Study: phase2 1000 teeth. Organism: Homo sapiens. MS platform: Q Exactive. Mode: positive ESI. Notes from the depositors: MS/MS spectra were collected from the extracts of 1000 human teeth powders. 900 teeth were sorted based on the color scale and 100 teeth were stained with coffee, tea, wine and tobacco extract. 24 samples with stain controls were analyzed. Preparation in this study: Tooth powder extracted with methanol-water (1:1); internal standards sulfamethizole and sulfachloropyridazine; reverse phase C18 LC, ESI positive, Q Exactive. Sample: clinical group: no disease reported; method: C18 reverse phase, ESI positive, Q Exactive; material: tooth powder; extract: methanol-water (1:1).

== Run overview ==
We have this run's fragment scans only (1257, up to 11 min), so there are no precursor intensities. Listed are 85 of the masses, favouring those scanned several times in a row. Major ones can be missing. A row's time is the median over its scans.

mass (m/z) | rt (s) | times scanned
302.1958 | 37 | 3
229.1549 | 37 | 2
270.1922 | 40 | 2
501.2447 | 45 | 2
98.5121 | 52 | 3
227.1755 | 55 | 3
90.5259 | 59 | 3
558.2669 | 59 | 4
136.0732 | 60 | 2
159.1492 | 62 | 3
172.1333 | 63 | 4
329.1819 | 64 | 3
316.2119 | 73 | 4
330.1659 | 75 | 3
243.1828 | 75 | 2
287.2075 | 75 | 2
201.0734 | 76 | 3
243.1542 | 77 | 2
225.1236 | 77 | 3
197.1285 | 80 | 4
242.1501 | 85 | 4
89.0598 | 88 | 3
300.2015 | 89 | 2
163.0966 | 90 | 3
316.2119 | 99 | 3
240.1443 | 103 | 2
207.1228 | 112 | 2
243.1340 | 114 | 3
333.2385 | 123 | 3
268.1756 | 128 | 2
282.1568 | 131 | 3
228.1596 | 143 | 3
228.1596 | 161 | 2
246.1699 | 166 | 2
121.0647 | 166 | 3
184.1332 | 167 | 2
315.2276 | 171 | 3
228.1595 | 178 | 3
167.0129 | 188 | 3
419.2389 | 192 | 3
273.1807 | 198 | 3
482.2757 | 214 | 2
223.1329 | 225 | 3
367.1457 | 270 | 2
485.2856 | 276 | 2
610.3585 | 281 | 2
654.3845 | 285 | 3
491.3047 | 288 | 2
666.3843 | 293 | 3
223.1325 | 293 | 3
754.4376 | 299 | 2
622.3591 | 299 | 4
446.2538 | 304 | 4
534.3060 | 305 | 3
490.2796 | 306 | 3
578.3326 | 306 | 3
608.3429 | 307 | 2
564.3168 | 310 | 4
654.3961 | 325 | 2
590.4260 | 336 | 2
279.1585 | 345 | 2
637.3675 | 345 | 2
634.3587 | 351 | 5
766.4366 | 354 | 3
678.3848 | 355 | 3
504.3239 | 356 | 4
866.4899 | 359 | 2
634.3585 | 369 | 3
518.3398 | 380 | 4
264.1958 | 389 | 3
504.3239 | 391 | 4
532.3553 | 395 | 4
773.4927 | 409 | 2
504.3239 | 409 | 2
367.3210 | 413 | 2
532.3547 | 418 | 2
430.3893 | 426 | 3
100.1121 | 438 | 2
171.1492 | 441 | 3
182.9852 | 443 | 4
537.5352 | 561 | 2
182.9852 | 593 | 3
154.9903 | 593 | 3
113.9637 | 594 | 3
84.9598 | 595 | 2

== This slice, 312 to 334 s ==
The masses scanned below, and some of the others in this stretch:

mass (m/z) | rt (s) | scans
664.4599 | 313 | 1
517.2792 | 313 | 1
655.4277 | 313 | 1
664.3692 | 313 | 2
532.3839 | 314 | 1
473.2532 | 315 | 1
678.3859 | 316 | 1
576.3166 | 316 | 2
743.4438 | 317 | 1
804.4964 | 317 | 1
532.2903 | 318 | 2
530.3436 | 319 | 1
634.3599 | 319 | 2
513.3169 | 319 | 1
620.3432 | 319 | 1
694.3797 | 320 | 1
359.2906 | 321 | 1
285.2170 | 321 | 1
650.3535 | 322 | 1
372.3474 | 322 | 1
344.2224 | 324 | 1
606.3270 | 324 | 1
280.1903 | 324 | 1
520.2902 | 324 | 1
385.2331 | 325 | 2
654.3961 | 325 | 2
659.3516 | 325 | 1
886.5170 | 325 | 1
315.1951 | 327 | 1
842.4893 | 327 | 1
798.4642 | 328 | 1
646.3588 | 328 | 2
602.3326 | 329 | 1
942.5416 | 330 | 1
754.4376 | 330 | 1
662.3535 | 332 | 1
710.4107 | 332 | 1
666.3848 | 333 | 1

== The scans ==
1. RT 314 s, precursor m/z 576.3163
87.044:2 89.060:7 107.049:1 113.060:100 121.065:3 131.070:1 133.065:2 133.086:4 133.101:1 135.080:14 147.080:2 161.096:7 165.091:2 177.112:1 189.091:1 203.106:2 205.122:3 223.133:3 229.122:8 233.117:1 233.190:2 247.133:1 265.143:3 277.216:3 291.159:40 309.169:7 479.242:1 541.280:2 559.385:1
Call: Level 3: related to the [M+NH4]+ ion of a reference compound, C=C(C)C(=O)OCCOCCOCCOc1ccc(C(C)(C)c2ccc(OCCOCCOCCOC(=O)C(=C)C)cc2)cc1, with -C4H6O (-70.0419 Da). Formula C31H42O9, [M+NH4]+. Treat the relationship as a lead only.
Peak formulas, by exact mass:
  309.169 = C17H25O5+
  291.159 = C17H23O4+
  265.143 = C15H21O4+
  205.122 = C13H17O2+
  161.096 = C11H13O+
  135.080 = C9H11O+
  113.060 = C6H9O2+
  87.044 = C4H7O2+

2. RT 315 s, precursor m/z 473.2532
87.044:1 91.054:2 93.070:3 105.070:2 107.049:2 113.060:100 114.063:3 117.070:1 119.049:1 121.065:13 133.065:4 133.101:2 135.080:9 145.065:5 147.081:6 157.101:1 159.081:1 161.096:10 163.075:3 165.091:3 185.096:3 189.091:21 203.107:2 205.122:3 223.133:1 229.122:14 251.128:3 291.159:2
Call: Tentative composition C27H37O7+. (p = 0.87).
Peak formulas, by exact mass:
  229.122 = C15H17O2+
  189.091 = C12H13O2+
  161.096 = C11H13O+
  147.081 = C10H11O+
  145.065 = C10H9O+
  135.080 = C9H11O+
  133.065 = C9H9O+
  121.065 = C8H9O+
  113.060 = C6H9O2+

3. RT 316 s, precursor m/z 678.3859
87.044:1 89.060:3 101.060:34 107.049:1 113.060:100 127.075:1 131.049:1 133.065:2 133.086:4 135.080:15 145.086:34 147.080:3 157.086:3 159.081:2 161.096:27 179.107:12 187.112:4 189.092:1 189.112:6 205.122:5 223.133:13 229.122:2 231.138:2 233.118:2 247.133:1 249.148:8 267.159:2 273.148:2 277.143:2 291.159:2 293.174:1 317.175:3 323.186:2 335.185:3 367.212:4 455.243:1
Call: Likely formula C36H52O11 ([M+NH4]+, ion C36H56NO11+). (p = 0.88). Likely class: Benzene and substituted derivatives.
Peak formulas, by exact mass:
  249.148 = C15H21O3+
  223.133 = C13H19O3+
  205.122 = C13H17O2+
  189.112 = C9H17O4+
  179.107 = C11H15O2+
  161.096 = C11H13O+
  145.086 = C7H13O3+
  135.080 = C9H11O+
  133.086 = C6H13O3+
  113.060 = C6H9O2+
  101.060 = C5H9O2+

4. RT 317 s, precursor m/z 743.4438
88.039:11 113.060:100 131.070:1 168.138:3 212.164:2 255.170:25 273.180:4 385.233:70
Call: Fragments with one fitting formula: 88.039 C3H6NO2+. Formula candidates: C36H63N4O12+, score 0.12.

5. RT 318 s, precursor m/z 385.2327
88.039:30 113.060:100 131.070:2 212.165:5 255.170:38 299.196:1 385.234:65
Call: [M+H]+ of C19H32N2O6; a weak lead is C=C(C)C(=O)OCCOC(=O)NC1CC(C)(C)CC(C)(CNC(=O)OC)C1 or something close to it. (p = 0.51). Likely class: Carboxylic acids and derivatives.
Peak formulas, by exact mass:
  385.234 = C19H33N2O6+ (precursor)
  255.170 = C13H23N2O3+
  212.165 = C12H22NO2+
  113.060 = C6H9O2+
  88.039 = C3H6NO2+
Possible structures for C19H32N2O6 [M+H]+ (probability):
  C=C(C)C(=O)OCCOC(=O)NC1CC(C)(C)CC(C)(CNC(=O)OC)C1 (41%)
  C=C(C)C(=O)OCCOC(=O)NCC1(C)CC(NC(=O)OC)CC(C)(C)C1 (in silico) (8%)
  not listed (51%)

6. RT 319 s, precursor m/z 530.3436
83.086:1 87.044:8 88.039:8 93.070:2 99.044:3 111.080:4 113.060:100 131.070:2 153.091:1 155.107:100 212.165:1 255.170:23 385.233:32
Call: Likely formula C26H44N2O8 ([M+NH4]+, ion C26H48N3O8+). (p = 0.73). Likely class: Carboxylic acids and derivatives.
Peak formulas, by exact mass:
  385.233 = C19H33N2O6+
  255.170 = C13H23N2O3+
  155.107 = C9H15O2+
  113.060 = C6H9O2+
  111.080 = C7H11O+
  88.039 = C3H6NO2+
  87.044 = C4H7O2+

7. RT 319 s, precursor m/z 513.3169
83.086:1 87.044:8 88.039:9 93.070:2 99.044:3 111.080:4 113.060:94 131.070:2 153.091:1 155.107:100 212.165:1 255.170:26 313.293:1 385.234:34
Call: Comes out with scan 6, and the two masses fit one molecule, C26H44N2O8, as [M+NH4]+ there and [M+H]+ here. So this ion is probably C26H45N2O8+.
Peak formulas, by exact mass:
  385.234 = C19H33N2O6+
  255.170 = C13H23N2O3+
  155.107 = C9H15O2+
  113.060 = C6H9O2+
  111.080 = C7H11O+
  88.039 = C3H6NO2+
  87.044 = C4H7O2+

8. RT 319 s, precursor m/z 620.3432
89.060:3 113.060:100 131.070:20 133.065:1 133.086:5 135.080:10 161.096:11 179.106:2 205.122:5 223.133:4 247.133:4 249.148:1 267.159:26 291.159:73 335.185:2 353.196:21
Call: Likely formula C33H46O10 ([M+NH4]+, ion C33H50NO10+). (p = 0.90). Likely class: Benzene and substituted derivatives.
Peak formulas, by exact mass:
  353.196 = C19H29O6+
  291.159 = C17H23O4+
  267.159 = C15H23O4+
  205.122 = C13H17O2+
  161.096 = C11H13O+
  135.080 = C9H11O+
  133.086 = C6H13O3+
  131.070 = C6H11O3+
  113.060 = C6H9O2+

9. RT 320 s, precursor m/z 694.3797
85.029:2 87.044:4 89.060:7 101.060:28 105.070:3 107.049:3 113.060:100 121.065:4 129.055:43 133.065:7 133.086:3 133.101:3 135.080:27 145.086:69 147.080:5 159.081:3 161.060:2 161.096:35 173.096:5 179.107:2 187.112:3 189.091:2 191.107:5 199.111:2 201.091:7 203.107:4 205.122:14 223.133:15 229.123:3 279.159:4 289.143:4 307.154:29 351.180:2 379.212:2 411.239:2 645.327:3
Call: Tentative composition C36H56NO12+. (p = 0.63).
Peak formulas, by exact mass:
  307.154 = C17H23O5+
  289.143 = C17H21O4+
  223.133 = C13H19O3+
  205.122 = C13H17O2+
  201.091 = C13H13O2+
  191.107 = C12H15O2+
  173.096 = C12H13O+
  161.096 = C11H13O+
  147.080 = C10H11O+
  145.086 = C7H13O3+
  135.080 = C9H11O+
  133.065 = C9H9O+
  129.055 = C6H9O3+
  113.060 = C6H9O2+
  101.060 = C5H9O2+
  89.060 = C4H9O2+

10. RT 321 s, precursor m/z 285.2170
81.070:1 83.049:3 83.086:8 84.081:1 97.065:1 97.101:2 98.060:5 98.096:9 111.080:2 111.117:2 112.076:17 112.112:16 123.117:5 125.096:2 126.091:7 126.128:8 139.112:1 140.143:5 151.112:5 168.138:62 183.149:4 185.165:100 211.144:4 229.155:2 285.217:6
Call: Likely formula C15H28N2O3 ([M+H]+, ion C15H29N2O3+). (p = 0.97).
Peak formulas, by exact mass:
  285.217 = C15H29N2O3+ (precursor)
  211.144 = C11H19N2O2+
  185.165 = C10H21N2O+
  183.149 = C10H19N2O+
  168.138 = C10H18NO+
  151.112 = C10H15O+
  140.143 = C9H18N+
  126.128 = C8H16N+
  126.091 = C7H12NO+
  123.117 = C9H15+
  112.112 = C7H14N+
  112.076 = C6H10NO+
  98.096 = C6H12N+
  98.060 = C5H8NO+
  83.086 = C6H11+

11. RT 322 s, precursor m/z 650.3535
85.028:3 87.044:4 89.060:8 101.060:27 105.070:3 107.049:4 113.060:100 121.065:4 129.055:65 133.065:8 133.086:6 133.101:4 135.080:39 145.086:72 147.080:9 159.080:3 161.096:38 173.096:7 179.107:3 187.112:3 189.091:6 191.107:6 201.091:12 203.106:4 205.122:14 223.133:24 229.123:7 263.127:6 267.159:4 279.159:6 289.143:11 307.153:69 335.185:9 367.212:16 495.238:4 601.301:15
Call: Tentative composition C34H52NO11+. (p = 0.60).
Peak formulas, by exact mass:
  601.301 = C33H45O10+
  367.212 = C20H31O6+
  335.185 = C19H27O5+
  307.153 = C17H23O5+
  289.143 = C17H21O4+
  279.159 = C16H23O4+
  263.127 = C15H19O4+
  229.123 = C15H17O2+
  223.133 = C13H19O3+
  205.122 = C13H17O2+
  203.106 = C13H15O2+
  201.091 = C13H13O2+
  191.107 = C12H15O2+
  189.091 = C12H13O2+
  173.096 = C12H13O+
  161.096 = C11H13O+
  147.080 = C10H11O+
  145.086 = C7H13O3+
  135.080 = C9H11O+
  133.101 = C10H13+
  133.086 = C6H13O3+
  133.065 = C9H9O+
  129.055 = C6H9O3+
  121.065 = C8H9O+
  113.060 = C6H9O2+
  101.060 = C5H9O2+
  89.060 = C4H9O2+
  87.044 = C4H7O2+

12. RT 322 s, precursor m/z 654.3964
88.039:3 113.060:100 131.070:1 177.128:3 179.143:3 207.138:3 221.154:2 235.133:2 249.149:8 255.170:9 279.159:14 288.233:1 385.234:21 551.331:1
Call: Tentative composition C33H56N3O10+. (p = 0.80). Likely class: Carboxylic acids and derivatives.
Peak formulas, by exact mass:
  385.234 = C19H33N2O6+
  279.159 = C16H23O4+
  255.170 = C13H23N2O3+
  249.149 = C15H21O3+
  113.060 = C6H9O2+

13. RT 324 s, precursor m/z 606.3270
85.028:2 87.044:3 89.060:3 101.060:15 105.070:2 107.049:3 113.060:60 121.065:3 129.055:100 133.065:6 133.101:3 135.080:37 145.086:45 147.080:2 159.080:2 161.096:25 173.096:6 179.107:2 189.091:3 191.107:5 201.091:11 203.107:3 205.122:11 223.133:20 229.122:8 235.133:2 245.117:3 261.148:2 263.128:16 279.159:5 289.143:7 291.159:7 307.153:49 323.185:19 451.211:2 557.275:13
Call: Formula candidates: C32H48NO10+, score 0.69. The first would be C32H44O10 as [M+NH4]+. Under C32H48NO10+: fragments: 557.275 C31H41O9+, 323.185 C18H27O5+, 307.153 C17H23O5+, 291.159 C17H23O4+, 289.143 C17H21O4+, 279.159 C16H23O4+, 263.128 C15H19O4+, 229.122 C15H17O2+, 223.133 C13H19O3+, 205.122 C13H17O2+, 201.091 C13H13O2+, 191.107 C12H15O2+, 173.096 C12H13O+, 161.096 C11H13O+, 145.086 C7H13O3+, 135.080 C9H11O+, 133.065 C9H9O+, 129.055 C6H9O3+, 113.060 C6H9O2+, 101.060 C5H9O2+.

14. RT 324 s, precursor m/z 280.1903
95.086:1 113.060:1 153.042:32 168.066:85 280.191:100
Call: Likely formula C16H25NO3 ([M+H]+, ion C16H26NO3+). (p = 0.82).
Peak formulas, by exact mass:
  280.191 = C16H26NO3+ (precursor)
  168.066 = C8H10NO3+
  153.042 = C7H7NO3+•
Possible structures for C16H25NO3 [M+H]+ (probability):
  octyl 3-amino-4-methoxybenzoate, CCCCCCCCOC(=O)c1ccc(OC)c(N)c1 (12%)
  octan-2-yl 3-amino-4-methoxybenzoate, CCCCCCC(C)OC(=O)c1ccc(OC)c(N)c1 (7%)
  2-ethylhexyl 3-amino-4-methoxybenzoate, CCCCC(CC)COC(=O)c1ccc(OC)c(N)c1 (4%)
  not listed (77%)

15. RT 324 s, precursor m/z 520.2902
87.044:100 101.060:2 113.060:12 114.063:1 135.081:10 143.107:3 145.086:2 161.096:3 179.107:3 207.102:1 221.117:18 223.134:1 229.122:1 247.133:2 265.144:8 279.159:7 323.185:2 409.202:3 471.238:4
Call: Tentative composition C28H42NO8+. (p = 0.64).
Peak formulas, by exact mass:
  279.159 = C16H23O4+
  265.144 = C15H21O4+
  221.117 = C13H17O3+
  135.081 = C9H11O+
  113.060 = C6H9O2+
  87.044 = C4H7O2+

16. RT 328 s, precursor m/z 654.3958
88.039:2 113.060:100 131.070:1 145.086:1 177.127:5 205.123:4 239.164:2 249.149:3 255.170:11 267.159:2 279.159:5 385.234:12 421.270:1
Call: Tentative composition C33H56N3O10+. (p = 0.80). Likely class: Carboxylic acids and derivatives.
Peak formulas, by exact mass:
  385.234 = C19H33N2O6+
  279.159 = C16H23O4+
  255.170 = C13H23N2O3+
  177.127 = C12H17O+
  113.060 = C6H9O2+

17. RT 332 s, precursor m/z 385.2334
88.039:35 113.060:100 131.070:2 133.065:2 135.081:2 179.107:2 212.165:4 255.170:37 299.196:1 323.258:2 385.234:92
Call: [M+H]+ of C19H32N2O6; a weak lead is C=C(C)C(=O)OCCOC(=O)NC1CC(C)(C)CC(C)(CNC(=O)OC)C1 or something close to it. (p = 0.51). Likely class: Carboxylic acids and derivatives.
Peak formulas, by exact mass:
  385.234 = C19H33N2O6+ (precursor)
  255.170 = C13H23N2O3+
  212.165 = C12H22NO2+
  113.060 = C6H9O2+
  88.039 = C3H6NO2+
Possible structures for C19H32N2O6 [M+H]+ (probability):
  C=C(C)C(=O)OCCOC(=O)NC1CC(C)(C)CC(C)(CNC(=O)OC)C1 (41%)
  C=C(C)C(=O)OCCOC(=O)NCC1(C)CC(NC(=O)OC)CC(C)(C)C1 (in silico) (8%)
  not listed (51%)

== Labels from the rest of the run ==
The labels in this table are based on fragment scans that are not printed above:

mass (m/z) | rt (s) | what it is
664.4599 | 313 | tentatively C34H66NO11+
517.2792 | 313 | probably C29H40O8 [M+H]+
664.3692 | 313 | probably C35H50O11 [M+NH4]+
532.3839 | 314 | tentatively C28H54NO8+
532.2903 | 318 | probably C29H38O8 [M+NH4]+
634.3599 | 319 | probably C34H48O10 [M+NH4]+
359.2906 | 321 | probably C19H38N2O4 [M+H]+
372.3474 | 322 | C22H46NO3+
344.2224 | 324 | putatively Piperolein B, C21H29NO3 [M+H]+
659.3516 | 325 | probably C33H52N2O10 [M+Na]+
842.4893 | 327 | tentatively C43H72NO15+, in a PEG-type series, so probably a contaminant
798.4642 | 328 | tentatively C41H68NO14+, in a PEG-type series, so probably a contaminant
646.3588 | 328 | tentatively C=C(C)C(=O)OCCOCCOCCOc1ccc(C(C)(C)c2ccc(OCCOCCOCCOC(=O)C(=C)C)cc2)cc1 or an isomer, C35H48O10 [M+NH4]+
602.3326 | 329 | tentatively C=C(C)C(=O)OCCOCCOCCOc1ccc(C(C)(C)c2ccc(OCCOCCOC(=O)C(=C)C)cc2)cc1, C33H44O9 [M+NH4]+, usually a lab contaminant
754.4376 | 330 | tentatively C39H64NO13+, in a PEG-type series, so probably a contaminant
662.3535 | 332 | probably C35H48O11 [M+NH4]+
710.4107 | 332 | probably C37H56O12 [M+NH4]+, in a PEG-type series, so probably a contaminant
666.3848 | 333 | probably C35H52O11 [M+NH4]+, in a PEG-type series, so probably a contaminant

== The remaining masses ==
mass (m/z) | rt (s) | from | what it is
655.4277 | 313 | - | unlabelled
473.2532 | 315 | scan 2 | tentatively C27H37O7+
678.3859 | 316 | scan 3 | probably C36H52O11 [M+NH4]+
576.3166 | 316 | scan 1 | probably C31H42O9 [M+NH4]+
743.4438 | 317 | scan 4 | unlabelled
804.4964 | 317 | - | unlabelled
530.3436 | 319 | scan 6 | probably C26H44N2O8 [M+NH4]+
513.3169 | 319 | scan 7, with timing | probably [M+H]+ of the molecule that gives 530.3436 (C26H44N2O8)
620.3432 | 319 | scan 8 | probably C33H46O10 [M+NH4]+
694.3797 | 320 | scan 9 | tentatively C36H56NO12+
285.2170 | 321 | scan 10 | probably C15H28N2O3 [M+H]+
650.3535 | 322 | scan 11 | tentatively C34H52NO11+
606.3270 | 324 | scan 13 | unlabelled
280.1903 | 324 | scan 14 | probably C16H25NO3 [M+H]+
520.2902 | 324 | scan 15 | tentatively C28H42NO8+, in a PEG-type series, so probably a contaminant
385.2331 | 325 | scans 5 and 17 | tentatively C=C(C)C(=O)OCCOC(=O)NC1CC(C)(C)CC(C)(CNC(=O)OC)C1 or an isomer, C19H32N2O6 [M+H]+, usually a lab contaminant
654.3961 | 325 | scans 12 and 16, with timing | probably [M+NH4]+ of the molecule that gives 659.3516 (C33H52N2O10)
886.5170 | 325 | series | likely an ethoxylated polymer, in a series 44.026 Da apart in neutral mass
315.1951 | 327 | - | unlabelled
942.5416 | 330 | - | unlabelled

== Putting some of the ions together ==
- At 319 s, 2 masses probably come from one molecule, C26H44N2O8: 530.3436 [M+NH4]+ and 513.3169 [M+H]+.
- At 325 s, 2 masses probably come from one molecule, C33H52N2O10: 659.3516 [M+Na]+ and 654.3961 [M+NH4]+.